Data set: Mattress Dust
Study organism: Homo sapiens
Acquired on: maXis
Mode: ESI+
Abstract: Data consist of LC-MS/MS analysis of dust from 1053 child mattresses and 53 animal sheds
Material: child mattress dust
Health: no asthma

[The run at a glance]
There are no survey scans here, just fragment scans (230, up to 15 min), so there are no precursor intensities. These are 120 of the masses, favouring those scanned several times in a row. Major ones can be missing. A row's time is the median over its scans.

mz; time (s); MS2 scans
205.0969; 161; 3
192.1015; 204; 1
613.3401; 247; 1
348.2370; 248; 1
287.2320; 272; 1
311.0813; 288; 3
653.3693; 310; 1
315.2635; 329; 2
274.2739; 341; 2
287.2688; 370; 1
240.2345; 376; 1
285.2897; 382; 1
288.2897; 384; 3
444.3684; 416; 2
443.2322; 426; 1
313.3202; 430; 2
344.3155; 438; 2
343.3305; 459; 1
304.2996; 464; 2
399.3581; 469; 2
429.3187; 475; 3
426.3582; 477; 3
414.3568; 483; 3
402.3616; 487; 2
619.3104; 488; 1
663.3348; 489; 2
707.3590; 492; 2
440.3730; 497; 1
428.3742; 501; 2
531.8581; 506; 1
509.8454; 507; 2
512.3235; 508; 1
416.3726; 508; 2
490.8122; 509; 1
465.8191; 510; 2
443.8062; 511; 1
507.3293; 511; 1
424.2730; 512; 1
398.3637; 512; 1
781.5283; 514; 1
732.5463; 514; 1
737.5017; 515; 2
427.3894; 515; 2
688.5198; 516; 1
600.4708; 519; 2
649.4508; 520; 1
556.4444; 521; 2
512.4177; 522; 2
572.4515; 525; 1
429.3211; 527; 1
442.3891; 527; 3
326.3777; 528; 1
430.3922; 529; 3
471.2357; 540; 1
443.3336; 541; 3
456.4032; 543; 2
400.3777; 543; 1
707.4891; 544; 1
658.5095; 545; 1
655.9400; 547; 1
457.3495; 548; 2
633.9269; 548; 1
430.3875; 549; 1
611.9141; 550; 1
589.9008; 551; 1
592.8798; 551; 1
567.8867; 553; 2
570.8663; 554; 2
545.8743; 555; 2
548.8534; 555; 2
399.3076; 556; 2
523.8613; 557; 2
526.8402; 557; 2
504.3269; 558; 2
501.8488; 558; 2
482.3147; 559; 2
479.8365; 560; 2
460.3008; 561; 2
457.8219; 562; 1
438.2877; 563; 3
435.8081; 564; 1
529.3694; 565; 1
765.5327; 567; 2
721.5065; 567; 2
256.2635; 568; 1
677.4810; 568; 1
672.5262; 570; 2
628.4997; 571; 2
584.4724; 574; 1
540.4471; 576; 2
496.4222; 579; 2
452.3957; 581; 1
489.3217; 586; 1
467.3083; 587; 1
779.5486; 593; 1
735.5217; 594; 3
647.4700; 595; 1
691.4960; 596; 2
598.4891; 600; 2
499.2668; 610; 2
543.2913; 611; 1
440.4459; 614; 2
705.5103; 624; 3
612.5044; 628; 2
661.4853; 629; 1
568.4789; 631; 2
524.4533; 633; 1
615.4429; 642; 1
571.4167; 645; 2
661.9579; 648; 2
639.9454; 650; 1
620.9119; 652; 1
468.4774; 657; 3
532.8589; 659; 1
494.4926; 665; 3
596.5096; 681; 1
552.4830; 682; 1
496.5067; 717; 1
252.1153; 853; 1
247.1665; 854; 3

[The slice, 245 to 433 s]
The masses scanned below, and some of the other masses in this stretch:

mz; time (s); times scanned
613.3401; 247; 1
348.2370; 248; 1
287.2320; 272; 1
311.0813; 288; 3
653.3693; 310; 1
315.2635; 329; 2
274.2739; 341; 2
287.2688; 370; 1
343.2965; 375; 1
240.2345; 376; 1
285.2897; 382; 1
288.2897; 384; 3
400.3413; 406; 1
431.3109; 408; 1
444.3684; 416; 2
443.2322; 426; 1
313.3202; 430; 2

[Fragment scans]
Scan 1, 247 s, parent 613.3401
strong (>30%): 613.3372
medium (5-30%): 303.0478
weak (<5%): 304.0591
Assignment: Tentatively HO-PEG13-OH, OCCOCCOCCOCCOCCOCCOCCOCCOCCOCCOCCOCCOCCO (C26H54O14, [M+Na]+). Class: Organooxygen compounds. This ion alone may not settle the call.

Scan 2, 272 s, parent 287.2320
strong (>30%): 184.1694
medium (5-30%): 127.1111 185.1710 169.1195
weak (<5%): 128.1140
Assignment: Likely carboxymethyl-dimethyl-[3-(octanoylamino)propyl]azanium, CCCCCCCC(=O)NCCC[N+](C)(C)CC(=O)[O-] (C15H30N2O3, [M+H]+).
Chance of each structure for C15H30N2O3 [M+H]+: carboxymethyl-dimethyl-[3-(octanoylamino)propyl]azanium, CCCCCCCC(=O)NCCC[N+](C)(C)CC(=O)[O-] (82%); something else (18%)

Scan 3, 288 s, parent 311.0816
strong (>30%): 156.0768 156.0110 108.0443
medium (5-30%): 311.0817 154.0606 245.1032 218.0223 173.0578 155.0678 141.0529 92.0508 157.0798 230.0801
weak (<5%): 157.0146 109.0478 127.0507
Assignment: Likely Sulfadimethoxine, COc1cc(NS(=O)(=O)c2ccc(N)cc2)nc(OC)n1 (C12H14N4O4S, [M+H]+).
Chance of each structure for C12H14N4O4S [M+H]+: Sulfadimethoxine, COc1cc(NS(=O)(=O)c2ccc(N)cc2)nc(OC)n1 (79%); sulphamoprine, COc1cc(OC)nc(NS(=O)(=O)c2ccc(N)cc2)n1 (9%); Sulfadoxine, COc1ncnc(NS(=O)(=O)c2ccc(N)cc2)c1OC (5%); something else (7%)

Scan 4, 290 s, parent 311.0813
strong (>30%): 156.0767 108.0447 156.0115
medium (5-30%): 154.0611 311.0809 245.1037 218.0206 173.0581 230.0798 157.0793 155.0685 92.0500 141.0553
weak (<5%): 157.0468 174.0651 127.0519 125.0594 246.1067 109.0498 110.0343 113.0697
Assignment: Likely Sulfadimethoxine, COc1cc(NS(=O)(=O)c2ccc(N)cc2)nc(OC)n1 (C12H14N4O4S, [M+H]+).
Chance of each structure for C12H14N4O4S [M+H]+: Sulfadimethoxine, COc1cc(NS(=O)(=O)c2ccc(N)cc2)nc(OC)n1 (78%); sulphamoprine, COc1cc(OC)nc(NS(=O)(=O)c2ccc(N)cc2)n1 (9%); Sulfadoxine, COc1ncnc(NS(=O)(=O)c2ccc(N)cc2)c1OC (5%); something else (8%)

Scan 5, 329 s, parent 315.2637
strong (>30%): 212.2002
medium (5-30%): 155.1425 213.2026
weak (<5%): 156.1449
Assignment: Tentatively 2-[3-(decanoylamino)propyl-dimethylazaniumyl]acetate, CCCCCCCCCC(=O)NCCC[N+](C)(C)CC(=O)[O-] (C17H34N2O3, [M+H]+).
Chance of each structure for C17H34N2O3 [M+H]+: 2-[3-(decanoylamino)propyl-dimethylazaniumyl]acetate, CCCCCCCCCC(=O)NCCC[N+](C)(C)CC(=O)[O-] (54%); something else (46%)

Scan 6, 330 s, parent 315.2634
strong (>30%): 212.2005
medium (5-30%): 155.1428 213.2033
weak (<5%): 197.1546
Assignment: Tentatively 2-[3-(decanoylamino)propyl-dimethylazaniumyl]acetate, CCCCCCCCCC(=O)NCCC[N+](C)(C)CC(=O)[O-] (C17H34N2O3, [M+H]+).
Chance of each structure for C17H34N2O3 [M+H]+: 2-[3-(decanoylamino)propyl-dimethylazaniumyl]acetate, CCCCCCCCCC(=O)NCCC[N+](C)(C)CC(=O)[O-] (54%); something else (46%)

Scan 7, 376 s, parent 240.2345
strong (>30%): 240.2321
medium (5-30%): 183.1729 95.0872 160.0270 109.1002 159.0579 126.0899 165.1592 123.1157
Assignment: C15H30NO+; most likely C15H29NO as [M+H]+. No structure assigned.

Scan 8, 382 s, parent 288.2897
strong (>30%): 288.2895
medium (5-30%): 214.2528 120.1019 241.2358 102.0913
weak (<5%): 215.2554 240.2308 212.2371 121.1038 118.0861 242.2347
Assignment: Tentatively 2,3-dihydroxypropyl-dodecyl-dimethylazanium, CCCCCCCCCCCC[N+](C)(C)CC(O)CO or a related isomer (C17H38NO2, [M]+).

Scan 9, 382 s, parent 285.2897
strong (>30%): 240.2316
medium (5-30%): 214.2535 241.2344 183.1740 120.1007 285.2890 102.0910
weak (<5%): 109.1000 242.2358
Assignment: Likely N-[3-(Dimethylamino)propyl]dodecanamide, CCCCCCCCCCCC(=O)NCCCN(C)C or a close isomer (C17H36N2O, [M+H]+).

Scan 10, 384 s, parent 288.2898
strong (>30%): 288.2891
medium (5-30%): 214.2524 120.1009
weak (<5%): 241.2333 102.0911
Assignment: Tentatively 2,3-dihydroxypropyl-dodecyl-dimethylazanium, CCCCCCCCCCCC[N+](C)(C)CC(O)CO or a related isomer (C17H38NO2, [M]+).

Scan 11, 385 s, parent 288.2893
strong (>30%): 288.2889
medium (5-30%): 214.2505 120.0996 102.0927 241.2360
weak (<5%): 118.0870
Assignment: Tentatively 2,3-dihydroxypropyl-dodecyl-dimethylazanium, CCCCCCCCCCCC[N+](C)(C)CC(O)CO or a related isomer (C17H38NO2, [M]+).

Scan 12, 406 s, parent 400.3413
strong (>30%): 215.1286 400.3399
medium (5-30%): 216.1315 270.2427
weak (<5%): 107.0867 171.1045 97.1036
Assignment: Tentative composition C23H46NO4+.
Chance of each structure for C23H46NO4 [M]+: CCCC[N+](CCCC)(CCCC)CCOC(=O)C(C)(CC)CC(C)C(=O)O (16%); something else (84%)

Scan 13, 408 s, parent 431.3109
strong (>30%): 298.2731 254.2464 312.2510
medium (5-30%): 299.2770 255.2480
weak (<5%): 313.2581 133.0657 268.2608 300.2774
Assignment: Tentatively CCCCCCCCCCCCCC(=O)N(CCO)CCN(CC(=O)O)CC(=O)O or a related isomer (C22H42N2O6, [M+H]+).

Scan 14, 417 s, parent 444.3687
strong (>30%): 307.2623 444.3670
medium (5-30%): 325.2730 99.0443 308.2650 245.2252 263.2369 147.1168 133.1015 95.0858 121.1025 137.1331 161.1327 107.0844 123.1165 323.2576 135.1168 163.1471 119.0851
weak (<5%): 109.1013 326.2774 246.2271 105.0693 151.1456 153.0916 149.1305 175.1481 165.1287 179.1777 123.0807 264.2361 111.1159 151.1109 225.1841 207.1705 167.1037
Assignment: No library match. No confident formula. Small ions: 137.1331 C10H17+, 121.1025 C9H13+.

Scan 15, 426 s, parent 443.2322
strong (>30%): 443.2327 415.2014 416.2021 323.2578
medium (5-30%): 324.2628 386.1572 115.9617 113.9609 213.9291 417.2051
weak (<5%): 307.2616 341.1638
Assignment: Tentative composition C28H31N2O3+. This scan alone may not settle the call.

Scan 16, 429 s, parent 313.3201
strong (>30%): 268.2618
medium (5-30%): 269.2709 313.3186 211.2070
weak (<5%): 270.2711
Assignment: Likely N-[3-(dimethylamino)propyl]tetradecanamide, CCCCCCCCCCCCCC(=O)NCCCN(C)C or a close isomer (C19H40N2O, [M+H]+).

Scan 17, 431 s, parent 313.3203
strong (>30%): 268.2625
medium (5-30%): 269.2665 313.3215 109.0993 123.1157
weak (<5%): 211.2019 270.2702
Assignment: Likely N-[3-(dimethylamino)propyl]tetradecanamide, CCCCCCCCCCCCCC(=O)NCCCN(C)C or a close isomer (C19H40N2O, [M+H]+).

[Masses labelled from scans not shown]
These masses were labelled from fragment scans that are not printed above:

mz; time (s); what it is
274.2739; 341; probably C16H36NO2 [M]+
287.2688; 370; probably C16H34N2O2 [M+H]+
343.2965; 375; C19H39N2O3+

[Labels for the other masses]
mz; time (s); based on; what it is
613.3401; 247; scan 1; tentatively HO-PEG13-OH, C26H54O14 [M+Na]+, usually a lab contaminant
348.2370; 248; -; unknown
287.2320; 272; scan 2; likely carboxymethyl-dimethyl-[3-(octanoylamino)propyl]azanium, C15H30N2O3 [M+H]+, usually a lab contaminant
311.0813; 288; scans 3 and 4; likely Sulfadimethoxine, C12H14N4O4S [M+H]+, often an added standard
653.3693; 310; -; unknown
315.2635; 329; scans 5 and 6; tentatively 2-[3-(decanoylamino)propyl-dimethylazaniumyl]acetate, C17H34N2O3 [M+H]+, usually a lab contaminant
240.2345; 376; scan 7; probably C15H29NO [M+H]+
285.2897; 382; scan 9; likely N-[3-(Dimethylamino)propyl]dodecanamide or an isomer, C17H36N2O [M+H]+, usually a lab contaminant
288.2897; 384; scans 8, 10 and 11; tentatively 2,3-dihydroxypropyl-dodecyl-dimethylazanium or an isomer, C17H38NO2 [M]+, usually a lab contaminant
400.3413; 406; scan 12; tentatively C23H46NO4+
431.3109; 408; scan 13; tentatively CCCCCCCCCCCCCC(=O)N(CCO)CCN(CC(=O)O)CC(=O)O or an isomer, C22H42N2O6 [M+H]+, usually a lab contaminant
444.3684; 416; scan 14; unknown
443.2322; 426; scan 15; tentatively C28H31N2O3+
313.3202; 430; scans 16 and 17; likely N-[3-(dimethylamino)propyl]tetradecanamide or an isomer, C19H40N2O [M+H]+, usually a lab contaminant